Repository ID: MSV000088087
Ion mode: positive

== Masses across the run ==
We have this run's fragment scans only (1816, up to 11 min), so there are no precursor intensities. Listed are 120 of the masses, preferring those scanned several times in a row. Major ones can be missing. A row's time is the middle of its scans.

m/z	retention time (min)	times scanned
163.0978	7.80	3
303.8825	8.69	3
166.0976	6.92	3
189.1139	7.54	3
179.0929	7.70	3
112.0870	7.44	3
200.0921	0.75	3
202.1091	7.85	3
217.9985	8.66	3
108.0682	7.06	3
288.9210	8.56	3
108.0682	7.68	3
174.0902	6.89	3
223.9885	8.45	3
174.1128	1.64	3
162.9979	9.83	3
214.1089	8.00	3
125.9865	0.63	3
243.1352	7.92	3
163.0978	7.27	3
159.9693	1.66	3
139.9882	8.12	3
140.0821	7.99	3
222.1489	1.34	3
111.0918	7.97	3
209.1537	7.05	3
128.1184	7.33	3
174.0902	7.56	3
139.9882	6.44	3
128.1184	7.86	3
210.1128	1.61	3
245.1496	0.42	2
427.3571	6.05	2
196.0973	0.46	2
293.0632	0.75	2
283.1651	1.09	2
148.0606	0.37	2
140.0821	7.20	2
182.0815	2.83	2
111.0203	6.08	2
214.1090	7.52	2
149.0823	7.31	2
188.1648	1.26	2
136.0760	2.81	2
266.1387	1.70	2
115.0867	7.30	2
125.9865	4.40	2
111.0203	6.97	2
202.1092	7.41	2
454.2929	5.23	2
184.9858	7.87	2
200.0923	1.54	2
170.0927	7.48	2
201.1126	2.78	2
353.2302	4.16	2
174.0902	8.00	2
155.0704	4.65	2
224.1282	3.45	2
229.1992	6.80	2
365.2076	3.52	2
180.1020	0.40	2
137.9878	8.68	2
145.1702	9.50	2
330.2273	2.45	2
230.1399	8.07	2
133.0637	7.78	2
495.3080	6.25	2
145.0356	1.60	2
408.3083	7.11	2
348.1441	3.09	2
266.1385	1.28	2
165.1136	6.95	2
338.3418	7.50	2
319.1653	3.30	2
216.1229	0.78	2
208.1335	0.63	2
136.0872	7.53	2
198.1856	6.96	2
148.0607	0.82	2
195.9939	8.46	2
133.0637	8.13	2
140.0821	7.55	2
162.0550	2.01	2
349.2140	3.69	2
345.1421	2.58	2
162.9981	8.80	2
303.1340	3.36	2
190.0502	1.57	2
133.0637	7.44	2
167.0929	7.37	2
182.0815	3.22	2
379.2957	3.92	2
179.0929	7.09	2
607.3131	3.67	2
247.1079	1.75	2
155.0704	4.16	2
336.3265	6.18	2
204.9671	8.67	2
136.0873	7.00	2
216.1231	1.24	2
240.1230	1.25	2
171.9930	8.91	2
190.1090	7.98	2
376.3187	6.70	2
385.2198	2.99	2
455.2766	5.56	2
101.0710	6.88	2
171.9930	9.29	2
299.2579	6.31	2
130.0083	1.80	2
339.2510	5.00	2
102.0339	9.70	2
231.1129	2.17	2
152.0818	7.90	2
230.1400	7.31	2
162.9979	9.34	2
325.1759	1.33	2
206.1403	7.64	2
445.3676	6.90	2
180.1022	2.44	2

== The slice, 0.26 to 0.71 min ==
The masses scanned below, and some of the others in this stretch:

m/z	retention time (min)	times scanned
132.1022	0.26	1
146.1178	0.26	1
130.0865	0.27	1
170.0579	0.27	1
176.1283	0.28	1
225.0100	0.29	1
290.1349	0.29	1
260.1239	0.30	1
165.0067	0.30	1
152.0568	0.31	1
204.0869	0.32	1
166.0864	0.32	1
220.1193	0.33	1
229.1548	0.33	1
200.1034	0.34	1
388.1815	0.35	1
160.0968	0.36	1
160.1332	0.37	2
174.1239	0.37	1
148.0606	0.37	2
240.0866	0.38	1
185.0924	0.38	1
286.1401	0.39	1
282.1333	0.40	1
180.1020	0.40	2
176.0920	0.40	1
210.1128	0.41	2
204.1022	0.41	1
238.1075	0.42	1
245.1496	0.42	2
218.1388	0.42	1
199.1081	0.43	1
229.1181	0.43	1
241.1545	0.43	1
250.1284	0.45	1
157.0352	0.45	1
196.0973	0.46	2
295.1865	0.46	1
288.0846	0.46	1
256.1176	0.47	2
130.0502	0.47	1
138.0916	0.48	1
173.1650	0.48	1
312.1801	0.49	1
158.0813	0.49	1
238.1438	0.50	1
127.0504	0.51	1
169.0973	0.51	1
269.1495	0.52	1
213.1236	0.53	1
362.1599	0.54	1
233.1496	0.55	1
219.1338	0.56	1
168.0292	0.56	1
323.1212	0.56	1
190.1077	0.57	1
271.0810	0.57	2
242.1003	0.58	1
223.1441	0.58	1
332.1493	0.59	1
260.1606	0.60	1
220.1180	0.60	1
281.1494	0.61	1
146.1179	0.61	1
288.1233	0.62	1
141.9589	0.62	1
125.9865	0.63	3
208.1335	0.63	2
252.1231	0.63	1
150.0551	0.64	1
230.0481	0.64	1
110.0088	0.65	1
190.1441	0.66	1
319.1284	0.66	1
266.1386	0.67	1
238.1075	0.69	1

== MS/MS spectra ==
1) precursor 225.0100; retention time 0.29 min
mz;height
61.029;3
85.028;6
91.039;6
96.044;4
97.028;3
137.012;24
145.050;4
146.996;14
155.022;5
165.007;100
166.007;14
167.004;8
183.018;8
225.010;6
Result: Likely formula C7H10N2O2S ([M+K]+, ion C7H10KN2O2S+). Estimated probability 0.99. Likely class: Benzene and substituted derivatives.
Possible structures for C7H10N2O2S [M+K]+ (probability):
  0.33 Mafenide, NCc1ccc(S(N)(=O)=O)cc1
  0.03 5-ethyl-5-methyl-2-sulfanylidene-1,3-diazinane-4,6-dione, CCC1(C)C(=O)NC(=S)NC1=O
  0.64 other
Peak formulas, by exact mass:
  225.010 C7H10KN2O2S+ precursor
  167.004 C5H8KN2S+ loss of C2H2O2
  165.007 C5H6KN2O2+ loss of C2H4S
  155.022 C4H8KN2O2+ loss of C3H2S
  146.996 C5H4KN2O+ loss of C2H6OS
  137.012 C4H6KN2O+ loss of C3H4OS
  85.028 C4H5O2+

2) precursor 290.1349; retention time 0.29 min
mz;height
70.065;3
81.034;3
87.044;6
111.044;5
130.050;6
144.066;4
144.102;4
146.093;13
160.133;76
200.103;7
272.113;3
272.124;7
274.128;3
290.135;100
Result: Best ion formula, uncertain: C11H20N3O6+. Estimated probability 0.77.
Peak formulas, by exact mass:
  290.135 C11H20N3O6+ precursor
  272.124 C11H18N3O5+ loss of H2O
  200.103 C8H14N3O3+ loss of C3H6O3
  160.133 C8H18NO2+
  146.093 C5H12N3O2+
  144.102 C7H14NO2+
  144.066 C6H10NO3+
  130.050 C5H8NO3+
  111.044 C6H7O2+
  87.044 C4H7O2+
  81.034 C5H5O+
  70.065 C4H8N+

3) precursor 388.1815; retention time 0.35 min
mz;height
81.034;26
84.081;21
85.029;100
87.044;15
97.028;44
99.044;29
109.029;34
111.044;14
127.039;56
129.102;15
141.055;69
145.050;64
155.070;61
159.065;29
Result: The ion is C14H30NO11+. Estimated probability 0.99. Likely class: Organooxygen compounds.
Peak formulas, by exact mass:
  159.065 C7H11O4+
  155.070 C8H11O3+
  145.050 C6H9O4+
  141.055 C7H9O3+
  127.039 C6H7O3+
  111.044 C6H7O2+
  109.029 C6H5O2+
  99.044 C5H7O2+
  97.028 C5H5O2+
  87.044 C4H7O2+
  85.029 C4H5O2+
  81.034 C5H5O+

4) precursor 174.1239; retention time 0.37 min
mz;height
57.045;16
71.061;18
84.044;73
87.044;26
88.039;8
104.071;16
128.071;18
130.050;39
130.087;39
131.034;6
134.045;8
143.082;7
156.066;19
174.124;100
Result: Likely formula C7H15N3O2 ([M+H]+, ion C7H16N3O2+). Estimated probability 0.93.
Possible structures for C7H15N3O2 [M+H]+ (probability):
  0.21 CN=C(NC)NCCCC(=O)O (in silico)
  0.79 other
Peak formulas, by exact mass:
  174.124 C7H16N3O2+ precursor
  143.082 C6H11N2O2+ loss of CH5N
  130.087 C6H12NO2+ loss of CH4N2
  128.071 C6H10NO2+ loss of CH6N2
  104.071 C4H10NO2+ loss of C3H6N2
  88.039 C3H6NO2+ loss of C4H10N2
  87.044 C4H7O2+ loss of C3H9N3
  84.044 C4H6NO+ loss of C3H10N2O
  71.061 C3H7N2+
  57.045 C2H5N2+

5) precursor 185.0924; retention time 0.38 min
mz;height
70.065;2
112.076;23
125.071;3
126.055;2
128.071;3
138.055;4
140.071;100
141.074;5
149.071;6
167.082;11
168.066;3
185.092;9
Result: The ion is C8H13N2O3+. Estimated probability 0.98.
Peak formulas, by exact mass:
  185.092 C8H13N2O3+ precursor
  167.082 C8H11N2O2+ loss of H2O
  149.071 C8H9N2O+ loss of 2 H2O
  140.071 C7H10NO2+ loss of CH3NO
  138.055 C7H8NO2+ loss of CH5NO
  112.076 C6H10NO+ loss of C2H3NO2

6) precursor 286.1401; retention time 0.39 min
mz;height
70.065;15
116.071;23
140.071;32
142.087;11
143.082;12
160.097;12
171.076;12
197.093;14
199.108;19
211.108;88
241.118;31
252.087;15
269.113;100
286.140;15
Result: Best ion formula, uncertain: C12H20N3O5+. Estimated probability 0.78.
Peak formulas, by exact mass:
  286.140 C12H20N3O5+ precursor
  269.113 C12H17N2O5+ loss of NH3
  241.118 C11H17N2O4+ loss of CH3NO
  211.108 C10H15N2O3+ loss of C2H5NO2
  199.108 C9H15N2O3+ loss of C3H5NO2
  197.093 C9H13N2O3+ loss of C3H7NO2
  171.076 C7H11N2O3+
  160.097 C7H14NO3+
  143.082 C6H11N2O2+
  142.087 C7H12NO2+
  140.071 C7H10NO2+
  116.071 C5H10NO2+
  70.065 C4H8N+

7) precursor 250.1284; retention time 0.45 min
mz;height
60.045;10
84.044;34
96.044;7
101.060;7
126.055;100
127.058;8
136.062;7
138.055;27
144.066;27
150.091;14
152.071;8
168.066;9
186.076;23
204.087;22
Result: The ion is C10H20NO6+. Estimated probability 1.00. Likely class: Organooxygen compounds.
Peak formulas, by exact mass:
  204.087 C8H14NO5+ loss of C2H6O
  186.076 C8H12NO4+
  168.066 C8H10NO3+
  152.071 C8H10NO2+
  150.091 C9H12NO+
  144.066 C6H10NO3+
  138.055 C7H8NO2+
  126.055 C6H8NO2+
  101.060 C5H9O2+
  96.044 C5H6NO+
  84.044 C4H6NO+
  60.045 C2H6NO+

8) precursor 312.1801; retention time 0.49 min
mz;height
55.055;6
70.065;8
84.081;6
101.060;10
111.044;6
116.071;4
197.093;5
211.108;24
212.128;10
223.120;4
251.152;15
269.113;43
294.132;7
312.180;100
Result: Best ion formula, uncertain: C16H26NO5+. The call may need more than this one scan.

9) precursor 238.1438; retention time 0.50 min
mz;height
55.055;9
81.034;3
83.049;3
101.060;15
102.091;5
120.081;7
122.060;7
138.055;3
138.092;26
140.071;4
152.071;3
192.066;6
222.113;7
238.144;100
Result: Likely formula C13H19NO3 ([M+H]+, ion C13H20NO3+). Estimated probability 0.73.
Peak formulas, by exact mass:
  238.144 C13H20NO3+ precursor
  222.113 C12H16NO3+ loss of CH4
  152.071 C8H10NO2+ loss of C5H10O
  140.071 C7H10NO2+ loss of C6H10O
  138.092 C8H12NO+
  138.055 C7H8NO2+
  122.060 C7H8NO+
  120.081 C8H10N+
  102.091 C5H12NO+
  101.060 C5H9O2+
  83.049 C5H7O+
  81.034 C5H5O+
  55.055 C4H7+

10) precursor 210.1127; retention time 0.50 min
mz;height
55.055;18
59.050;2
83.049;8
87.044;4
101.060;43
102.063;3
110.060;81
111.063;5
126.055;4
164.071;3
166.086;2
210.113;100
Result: The ion is C11H16NO3+. Estimated probability 0.99.
Peak formulas, by exact mass:
  210.113 C11H16NO3+ precursor
  126.055 C6H8NO2+ loss of C5H8O
  110.060 C6H8NO+
  101.060 C5H9O2+
  87.044 C4H7O2+
  83.049 C5H7O+
  55.055 C4H7+

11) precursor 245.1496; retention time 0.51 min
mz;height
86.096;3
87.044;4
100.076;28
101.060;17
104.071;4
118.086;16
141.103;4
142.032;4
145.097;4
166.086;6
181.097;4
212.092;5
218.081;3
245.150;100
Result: The ion is C11H21N2O4+. Estimated probability 0.98.
Peak formulas, by exact mass:
  245.150 C11H21N2O4+ precursor
  181.097 C9H13N2O2+
  166.086 C9H12NO2+
  145.097 C6H13N2O2+
  141.103 C7H13N2O+
  118.086 C5H12NO2+
  104.071 C4H10NO2+
  101.060 C5H9O2+
  100.076 C5H10NO+
  87.044 C4H7O2+
  86.096 C5H12N+

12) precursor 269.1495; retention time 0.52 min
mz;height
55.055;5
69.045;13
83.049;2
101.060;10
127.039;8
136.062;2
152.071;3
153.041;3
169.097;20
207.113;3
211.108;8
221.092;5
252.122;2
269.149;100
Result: Best ion formula, uncertain: C13H21N2O4+. Estimated probability 0.81.
Peak formulas, by exact mass:
  269.149 C13H21N2O4+ precursor
  221.092 C11H13N2O3+
  211.108 C10H15N2O3+ loss of C3H6O
  207.113 C11H15N2O2+ loss of C2H6O2
  169.097 C8H13N2O2+
  152.071 C8H10NO2+
  127.039 C6H7O3+
  101.060 C5H9O2+
  83.049 C5H7O+
  69.045 C3H5N2+
  55.055 C4H7+

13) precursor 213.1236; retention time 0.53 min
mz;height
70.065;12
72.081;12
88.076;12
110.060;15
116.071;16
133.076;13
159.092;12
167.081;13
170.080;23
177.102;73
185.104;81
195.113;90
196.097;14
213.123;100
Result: Likely formula C10H16N2O3 ([M+H]+, ion C10H17N2O3+). Estimated probability 0.97.
Possible structures for C10H16N2O3 [M+H]+ (probability):
  0.16 OCCc1cnc(CCO)c(CCO)n1 (in silico)
  0.84 other
Peak formulas, by exact mass:
  213.123 C10H17N2O3+ precursor
  196.097 C10H14NO3+ loss of NH3
  195.113 C10H15N2O2+ loss of H2O
  177.102 C10H13N2O+ loss of 2 H2O
  167.081 C8H11N2O2+ loss of C2H6O
  159.092 C10H11N2+ loss of 3 H2O
  133.076 C8H9N2+
  116.071 C5H10NO2+ loss of C5H7NO
  110.060 C6H8NO+
  88.076 C4H10NO+
  72.081 C4H10N+
  70.065 C4H8N+

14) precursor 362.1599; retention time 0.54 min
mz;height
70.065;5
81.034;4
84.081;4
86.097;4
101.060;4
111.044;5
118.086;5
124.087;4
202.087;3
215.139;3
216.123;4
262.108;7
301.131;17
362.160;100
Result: Best ion formula, uncertain: C19H24NO6+. Estimated probability 0.59.
Possible structures for C19H23NO6 [M+H]+ (probability):
  0.31 O=C(O)CC1CC2c3cc(NC(=O)CC4CC4)ccc3OC2C(CO)O1
  0.69 other
Peak formulas, by exact mass:
  362.160 C19H24NO6+ precursor
  301.131 C17H19NO4+•
  262.108 C14H16NO4+
  216.123 C10H18NO4+
  202.087 C12H12NO2+
  118.086 C5H12NO2+
  111.044 C6H7O2+
  101.060 C5H9O2+
  86.097 C5H12N+
  84.081 C5H10N+
  81.034 C5H5O+
  70.065 C4H8N+

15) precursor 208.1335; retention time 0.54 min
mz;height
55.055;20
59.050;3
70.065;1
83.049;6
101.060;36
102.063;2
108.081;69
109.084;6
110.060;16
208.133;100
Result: The ion is C12H18NO2+. Estimated probability 1.00.
Peak formulas, by exact mass:
  208.133 C12H18NO2+ precursor
  110.060 C6H8NO+ loss of C6H10O
  108.081 C7H10N+
  101.060 C5H9O2+
  83.049 C5H7O+
  59.050 C3H7O+
  55.055 C4H7+

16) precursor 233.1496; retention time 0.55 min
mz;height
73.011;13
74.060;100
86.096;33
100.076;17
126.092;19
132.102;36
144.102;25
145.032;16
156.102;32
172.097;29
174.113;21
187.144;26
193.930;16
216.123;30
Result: Likely formula C10H20N2O4 ([M+H]+, ion C10H21N2O4+). Estimated probability 0.97. Likely class: Carboxylic acids and derivatives.
Possible structures for C10H20N2O4 [M+H]+ (probability):
  0.07 Threonylleucine, CC(C)CC(NC(=O)C(N)C(C)O)C(=O)O
  0.04 Thr-Ile, CCC(C)C(NC(=O)C(N)C(C)O)C(=O)O
  0.89 other
Peak formulas, by exact mass:
  216.123 C10H18NO4+ loss of NH3
  187.144 C9H19N2O2+ loss of CH2O2
  174.113 C8H16NO3+ loss of C2H5NO
  172.097 C8H14NO3+ loss of C2H7NO
  156.102 C8H14NO2+ loss of C2H7NO2
  144.102 C7H14NO2+ loss of C3H7NO2
  132.102 C6H14NO2+
  126.092 C7H12NO+
  100.076 C5H10NO+
  86.096 C5H12N+
  74.060 C3H8NO+

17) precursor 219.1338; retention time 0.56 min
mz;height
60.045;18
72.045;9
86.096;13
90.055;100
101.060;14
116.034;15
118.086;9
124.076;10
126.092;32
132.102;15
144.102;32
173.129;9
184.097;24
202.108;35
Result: Likely formula C9H18N2O4 ([M+H]+, ion C9H19N2O4+). Estimated probability 0.92. Likely class: Carboxylic acids and derivatives.
Possible structures for C9H18N2O4 [M+H]+ (probability):
  0.47 Pantothenamide, CC(C)(CO)C(O)C(=O)NCCC(N)=O
  0.04 CC(C)(CN)C(O)C(=O)NCCC(=O)O
  0.49 other
Peak formulas, by exact mass:
  202.108 C9H16NO4+ loss of NH3
  184.097 C9H14NO3+ loss of H2O + NH3
  173.129 C8H17N2O2+ loss of CH2O2
  144.102 C7H14NO2+ loss of C2H5NO2
  132.102 C6H14NO2+ loss of C3H5NO2
  126.092 C7H12NO+ loss of C2H7NO3
  124.076 C7H10NO+
  118.086 C5H12NO2+
  116.034 C4H6NO3+
  101.060 C5H9O2+
  90.055 C3H8NO2+
  86.096 C5H12N+
  72.045 C3H6NO+
  60.045 C2H6NO+

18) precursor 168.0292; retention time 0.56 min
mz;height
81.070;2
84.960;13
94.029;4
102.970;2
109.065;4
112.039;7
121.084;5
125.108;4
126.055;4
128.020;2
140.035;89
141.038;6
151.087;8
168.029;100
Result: The ion is C7H6NO4+. A better scan would help confirm this. Estimated probability 0.98.
Possible structures for C7H5NO4 [M+H]+ (probability):
  0.11 2,6-Pyridinedicarboxylic acid, O=C(O)c1cccc(C(=O)O)n1
  0.89 other
Peak formulas, by exact mass:
  168.029 C7H6NO4+ precursor
  140.035 C6H6NO3+ loss of CO
  112.039 C5H6NO2+ loss of C2O2
  94.029 C5H4NO+ loss of C2H2O3

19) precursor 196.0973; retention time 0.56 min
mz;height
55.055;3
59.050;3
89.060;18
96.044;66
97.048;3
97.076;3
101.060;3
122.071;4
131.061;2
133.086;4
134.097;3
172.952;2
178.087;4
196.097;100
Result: Comes out with scan 13, and the two masses fit one molecule, C10H16N2O3, as [M+H]+ there and [M+H-NH3]+ here. That would make the ion C10H14NO3+.
Peak formulas, by exact mass:
  196.097 C10H14NO3+ precursor
  178.087 C10H12NO2+ loss of H2O
  134.097 C9H12N+ loss of CH2O3
  101.060 C5H9O2+ loss of C5H5NO
  96.044 C5H6NO+
  89.060 C4H9O2+
  59.050 C3H7O+
  55.055 C4H7+

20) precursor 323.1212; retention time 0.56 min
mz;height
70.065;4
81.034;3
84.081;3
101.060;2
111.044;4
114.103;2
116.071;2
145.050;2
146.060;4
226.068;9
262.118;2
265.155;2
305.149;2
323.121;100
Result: Best ion formula, uncertain: C13H20N2NaO6+. This ion alone may not settle the call. Estimated probability 0.53.
Peak formulas, by exact mass:
  323.121 C13H20N2NaO6+ precursor
  226.068 C8H13NNaO5+ loss of C5H7NO
  146.060 C9H8NO+
  145.050 C6H9O4+
  116.071 C5H10NO2+
  111.044 C6H7O2+
  101.060 C5H9O2+
  84.081 C5H10N+
  81.034 C5H5O+
  70.065 C4H8N+

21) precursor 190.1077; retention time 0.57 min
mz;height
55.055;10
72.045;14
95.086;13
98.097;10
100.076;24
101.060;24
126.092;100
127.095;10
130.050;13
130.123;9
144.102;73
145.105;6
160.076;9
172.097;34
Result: The ion is C8H16NO4+. Estimated probability 1.00. Likely class: Carboxylic acids and derivatives.
Peak formulas, by exact mass:
  172.097 C8H14NO3+ loss of H2O
  144.102 C7H14NO2+ loss of CH2O2
  130.050 C5H8NO3+ loss of C3H8O
  126.092 C7H12NO+ loss of CH2O2 + H2O
  101.060 C5H9O2+ loss of C3H7NO2
  100.076 C5H10NO+ loss of C3H6O3
  98.097 C6H12N+ loss of C2H4O4
  95.086 C7H11+ loss of CH5NO4
  72.045 C3H6NO+
  55.055 C4H7+

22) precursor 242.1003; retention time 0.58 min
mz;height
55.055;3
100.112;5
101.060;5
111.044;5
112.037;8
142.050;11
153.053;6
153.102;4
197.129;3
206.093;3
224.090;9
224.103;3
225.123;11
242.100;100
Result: The ion is C9H17NNaO5+. A better scan would help confirm this. Estimated probability 0.93.
Peak formulas, by exact mass:
  242.100 C9H17NNaO5+ precursor
  224.090 C9H15NNaO4+ loss of H2O
  153.053 C6H10NaO3+ loss of C3H7NO2
  142.050 C6H8NO3+
  112.037 C3H7NNaO2+
  111.044 C6H7O2+
  101.060 C5H9O2+
  100.112 C6H14N+
  55.055 C4H7+

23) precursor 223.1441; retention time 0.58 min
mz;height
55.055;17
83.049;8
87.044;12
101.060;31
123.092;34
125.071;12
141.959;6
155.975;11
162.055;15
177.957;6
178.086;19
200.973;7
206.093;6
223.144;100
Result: Best ion formula, uncertain: C12H19N2O2+. Estimated probability 0.87.
Peak formulas, by exact mass:
  223.144 C12H19N2O2+ precursor
  178.086 C10H12NO2+ loss of C2H7N
  125.071 C6H9N2O+ loss of C6H10O
  123.092 C7H11N2+
  101.060 C5H9O2+
  87.044 C4H7O2+
  83.049 C5H7O+
  55.055 C4H7+

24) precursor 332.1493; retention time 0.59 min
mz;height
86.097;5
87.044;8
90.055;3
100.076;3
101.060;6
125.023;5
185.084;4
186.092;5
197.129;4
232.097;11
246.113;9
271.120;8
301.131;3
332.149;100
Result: Likely formula C18H21NO5 ([M+H]+, ion C18H22NO5+). Estimated probability 0.79.
Peak formulas, by exact mass:
  332.149 C18H22NO5+ precursor
  301.131 C17H19NO4+•
  271.120 C16H17NO3+•
  246.113 C14H16NO3+ loss of C4H6O2
  232.097 C13H14NO3+
  186.092 C12H12NO+
  185.084 C12H11NO+•
  125.023 C6H5O3+
  101.060 C5H9O2+
  100.076 C5H10NO+
  90.055 C3H8NO2+
  87.044 C4H7O2+
  86.097 C5H12N+

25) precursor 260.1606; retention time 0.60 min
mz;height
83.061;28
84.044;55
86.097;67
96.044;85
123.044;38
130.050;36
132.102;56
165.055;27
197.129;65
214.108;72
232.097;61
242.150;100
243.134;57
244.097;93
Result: Likely formula C11H21N3O4 ([M+H]+, ion C11H22N3O4+). Estimated probability 0.99. Likely class: Carboxylic acids and derivatives.
Peak formulas, by exact mass:
  243.134 C11H19N2O4+ loss of NH3
  242.150 C11H20N3O3+ loss of H2O
  214.108 C10H16NO4+ loss of CH6N2
  197.129 C10H17N2O2+ loss of CH5NO2
  132.102 C6H14NO2+
  130.050 C5H8NO3+
  123.044 C7H7O2+
  96.044 C5H6NO+
  86.097 C5H12N+
  84.044 C4H6NO+
  83.061 C4H7N2+

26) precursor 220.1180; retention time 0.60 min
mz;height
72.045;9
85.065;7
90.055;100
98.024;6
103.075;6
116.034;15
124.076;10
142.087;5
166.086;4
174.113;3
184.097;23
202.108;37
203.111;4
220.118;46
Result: Putatively pantothenic acid (C9H17NO5, [M+H]+): CC(C)(CO)C(O)C(=O)NCCC(=O)O. Compound class: Organic oxygen compounds > Organooxygen compounds.
Peak formulas, by exact mass:
  220.118 C9H18NO5+ precursor
  202.108 C9H16NO4+ loss of H2O
  184.097 C9H14NO3+ loss of 2 H2O
  174.113 C8H16NO3+ loss of CH2O2
  166.086 C9H12NO2+ loss of 3 H2O
  142.087 C7H12NO2+ loss of C2H6O3
  124.076 C7H10NO+
  116.034 C4H6NO3+ (*C(=O)NCCC(=O)O)
  103.075 C5H11O2+ (*C(O)C(C)(C)CO)
  98.024 C4H4NO2+
  90.055 C3H8NO2+
  85.065 C5H9O+
  72.045 C3H6NO+

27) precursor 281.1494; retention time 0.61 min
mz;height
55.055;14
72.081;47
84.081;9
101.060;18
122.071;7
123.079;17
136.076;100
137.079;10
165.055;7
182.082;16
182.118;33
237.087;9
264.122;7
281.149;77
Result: Tentatively Val-Tyr, CC(C)C(N)C(=O)NC(Cc1ccc(O)cc1)C(=O)O or a related isomer (C14H20N2O4, [M+H]+). Estimated probability 0.70. Likely class: Carboxylic acids and derivatives.
Possible structures for C14H20N2O4 [M+H]+ (probability):
  0.11 Val-Tyr, CC(C)C(N)C(=O)NC(Cc1ccc(O)cc1)C(=O)O
  0.89 other
Peak formulas, by exact mass:
  281.149 C14H21N2O4+ precursor
  264.122 C14H18NO4+ loss of NH3
  237.087 C11H13N2O4+ loss of C3H8
  182.118 C10H16NO2+ loss of C4H5NO2
  182.082 C9H12NO3+ loss of C5H9NO
  165.055 C9H9O3+
  136.076 C8H10NO+
  101.060 C5H9O2+
  84.081 C5H10N+
  72.081 C4H10N+
  55.055 C4H7+

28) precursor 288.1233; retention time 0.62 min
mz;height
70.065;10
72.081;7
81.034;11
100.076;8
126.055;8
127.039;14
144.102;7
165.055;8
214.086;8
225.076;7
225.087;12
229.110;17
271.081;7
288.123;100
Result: Best ion formula, uncertain: C16H18NO4+. Estimated probability 0.68.
Peak formulas, by exact mass:
  288.123 C16H18NO4+ precursor
  229.110 C14H15NO2+•
  214.086 C13H12NO2+ loss of C3H6O2
  165.055 C9H9O3+
  127.039 C6H7O3+
  126.055 C6H8NO2+
  100.076 C5H10NO+
  81.034 C5H5O+
  72.081 C4H10N+
  70.065 C4H8N+

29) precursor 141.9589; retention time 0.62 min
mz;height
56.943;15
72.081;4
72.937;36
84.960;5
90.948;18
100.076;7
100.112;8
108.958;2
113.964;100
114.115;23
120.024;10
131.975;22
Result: Likely inorganic or metal-containing ion. Estimated probability 0.80.

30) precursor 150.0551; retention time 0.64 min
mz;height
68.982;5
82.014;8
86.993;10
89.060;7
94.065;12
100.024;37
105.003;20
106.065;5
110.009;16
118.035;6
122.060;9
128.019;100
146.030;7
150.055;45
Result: Best ion formula, uncertain: C8H8NO2+. Much of the strong signal is not assigned to this ion.

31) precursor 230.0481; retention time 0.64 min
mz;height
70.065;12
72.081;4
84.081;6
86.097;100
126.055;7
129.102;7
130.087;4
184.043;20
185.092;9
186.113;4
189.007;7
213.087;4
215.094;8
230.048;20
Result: The ion is C9H12NO4S+. A better scan would help confirm this.

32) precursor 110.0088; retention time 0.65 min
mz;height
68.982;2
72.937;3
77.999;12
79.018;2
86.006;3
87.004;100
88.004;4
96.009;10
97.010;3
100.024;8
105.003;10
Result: Likely magnesium adduct ion: MgC3H4NO2+. Estimated probability 0.94.

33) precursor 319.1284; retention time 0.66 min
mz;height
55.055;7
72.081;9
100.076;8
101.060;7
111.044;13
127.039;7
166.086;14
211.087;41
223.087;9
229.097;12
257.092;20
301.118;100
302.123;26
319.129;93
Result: Likely formula C16H18N2O5 ([M+H]+, ion C16H19N2O5+). A better scan would help confirm this. Estimated probability 0.73.
Possible structures for C16H18N2O5 [M+H]+ (probability):
  0.08 1-(9H-pyrido[3,4-b]indol-1-yl)pentane-1,2,3,4,5-pentol, OCC(O)C(O)C(O)C(O)c1nccc2c1[nH]c1ccccc12 (in silico)
  0.04 OCc1cc2c([nH]c3ccccc32)c(C(O)C(O)C(O)CO)n1
  0.03 1-(1H-perimidin-2-yl)pentane-1,2,3,4,5-pentol, OCC(O)C(O)C(O)C(O)C1=Nc2cccc3cccc(c23)N1
  0.85 other
Peak formulas, by exact mass:
  319.129 C16H19N2O5+ precursor
  301.118 C16H17N2O4+ loss of H2O
  257.092 C14H13N2O3+ loss of C2H6O2
  229.097 C13H13N2O2+ loss of C3H6O3
  223.087 C14H11N2O+
  211.087 C13H11N2O+
  166.086 C9H12NO2+
  127.039 C6H7O3+
  111.044 C6H7O2+
  101.060 C5H9O2+
  100.076 C5H10NO+
  72.081 C4H10N+
  55.055 C4H7+

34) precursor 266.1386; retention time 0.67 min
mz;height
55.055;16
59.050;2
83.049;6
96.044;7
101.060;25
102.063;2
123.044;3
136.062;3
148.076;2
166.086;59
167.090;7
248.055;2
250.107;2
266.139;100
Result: Best ion formula, uncertain: C14H20NO4+. Estimated probability 0.83.
Peak formulas, by exact mass:
  266.139 C14H20NO4+ precursor
  166.086 C9H12NO2+
  123.044 C7H7O2+
  101.060 C5H9O2+
  96.044 C5H6NO+
  83.049 C5H7O+
  55.055 C4H7+

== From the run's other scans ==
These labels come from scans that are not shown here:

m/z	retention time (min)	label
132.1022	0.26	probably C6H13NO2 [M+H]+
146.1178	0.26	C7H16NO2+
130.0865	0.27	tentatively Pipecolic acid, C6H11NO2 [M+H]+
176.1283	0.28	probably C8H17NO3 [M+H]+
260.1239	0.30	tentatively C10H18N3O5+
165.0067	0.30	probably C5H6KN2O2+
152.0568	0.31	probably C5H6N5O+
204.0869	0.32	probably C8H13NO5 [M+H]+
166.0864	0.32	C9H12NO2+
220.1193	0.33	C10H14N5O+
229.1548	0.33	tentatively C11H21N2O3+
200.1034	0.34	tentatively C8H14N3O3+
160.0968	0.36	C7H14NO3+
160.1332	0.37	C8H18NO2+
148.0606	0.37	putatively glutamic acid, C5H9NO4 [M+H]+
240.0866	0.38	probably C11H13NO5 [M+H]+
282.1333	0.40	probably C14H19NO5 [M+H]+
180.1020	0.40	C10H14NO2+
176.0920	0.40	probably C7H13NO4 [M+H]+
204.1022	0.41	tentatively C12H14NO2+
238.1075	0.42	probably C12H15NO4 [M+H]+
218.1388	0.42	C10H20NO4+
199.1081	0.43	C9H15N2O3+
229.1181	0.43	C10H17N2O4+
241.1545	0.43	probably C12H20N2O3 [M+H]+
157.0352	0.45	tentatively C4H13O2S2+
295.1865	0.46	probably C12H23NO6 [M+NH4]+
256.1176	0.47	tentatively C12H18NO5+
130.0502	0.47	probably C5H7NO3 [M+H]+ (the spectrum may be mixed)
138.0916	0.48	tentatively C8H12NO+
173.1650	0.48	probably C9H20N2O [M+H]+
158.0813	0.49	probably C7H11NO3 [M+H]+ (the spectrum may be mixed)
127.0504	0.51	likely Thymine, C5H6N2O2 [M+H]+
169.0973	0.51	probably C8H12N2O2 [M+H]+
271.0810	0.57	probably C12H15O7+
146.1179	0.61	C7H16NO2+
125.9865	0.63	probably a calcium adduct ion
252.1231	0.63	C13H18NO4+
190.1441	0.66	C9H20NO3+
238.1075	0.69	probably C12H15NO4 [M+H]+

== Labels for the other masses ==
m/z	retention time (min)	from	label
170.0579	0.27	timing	probably [M+K]+ of the molecule that gives 132.1022 (C6H13NO2)
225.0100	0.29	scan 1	probably C7H10N2O2S [M+K]+
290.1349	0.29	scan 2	tentatively C11H20N3O6+
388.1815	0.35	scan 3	C14H30NO11+
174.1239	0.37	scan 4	probably C7H15N3O2 [M+H]+
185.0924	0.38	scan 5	C8H13N2O3+
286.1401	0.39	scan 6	tentatively C12H20N3O5+
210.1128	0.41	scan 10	C11H16NO3+
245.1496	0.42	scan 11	C11H21N2O4+
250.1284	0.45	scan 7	C10H20NO6+
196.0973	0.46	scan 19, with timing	probably [M+H-NH3]+ of the molecule that gives 213.1236 (C10H16N2O3)
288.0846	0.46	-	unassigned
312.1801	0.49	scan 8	tentatively C16H26NO5+
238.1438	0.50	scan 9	probably C13H19NO3 [M+H]+
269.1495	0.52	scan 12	tentatively C13H21N2O4+
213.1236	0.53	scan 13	probably C10H16N2O3 [M+H]+
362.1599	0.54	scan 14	tentatively C19H24NO6+
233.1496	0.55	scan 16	probably C10H20N2O4 [M+H]+
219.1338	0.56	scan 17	probably C9H18N2O4 [M+H]+
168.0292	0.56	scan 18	probably C7H6NO4+
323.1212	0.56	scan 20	tentatively C13H20N2NaO6+
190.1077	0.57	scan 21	C8H16NO4+
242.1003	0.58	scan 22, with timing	probably [M+Na]+ of the molecule that gives 220.1180 (putatively pantothenic acid)
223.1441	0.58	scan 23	tentatively C12H19N2O2+
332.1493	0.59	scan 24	probably C18H21NO5 [M+H]+
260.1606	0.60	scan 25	probably C11H21N3O4 [M+H]+
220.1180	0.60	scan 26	putatively pantothenic acid, C9H17NO5 [M+H]+
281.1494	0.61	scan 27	tentatively Val-Tyr or an isomer, C14H20N2O4 [M+H]+
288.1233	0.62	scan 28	tentatively C16H18NO4+
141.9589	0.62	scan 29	probably an inorganic or metal-containing ion
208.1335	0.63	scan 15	C12H18NO2+
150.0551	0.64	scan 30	tentatively C8H8NO2+ (the spectrum may be mixed)
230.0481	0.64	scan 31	probably C9H12NO4S+
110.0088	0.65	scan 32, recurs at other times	probably a magnesium adduct ion (perhaps background, or a peak's tail)
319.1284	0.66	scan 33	probably C16H18N2O5 [M+H]+
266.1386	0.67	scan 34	tentatively C14H20NO4+

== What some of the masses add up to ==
- At 0.26 min, 2 masses probably come from one molecule, C6H13NO2: 132.1022 [M+H]+ and 170.0579 [M+K]+.
- At 0.53 min, 2 masses probably come from one molecule, C10H16N2O3: 213.1236 [M+H]+ and 196.0973 [M+H-NH3]+.
- At 0.60 min, 2 masses probably come from one molecule, putatively pantothenic acid (C9H17NO5): 220.1180 [M+H]+ and 242.1003 [M+Na]+.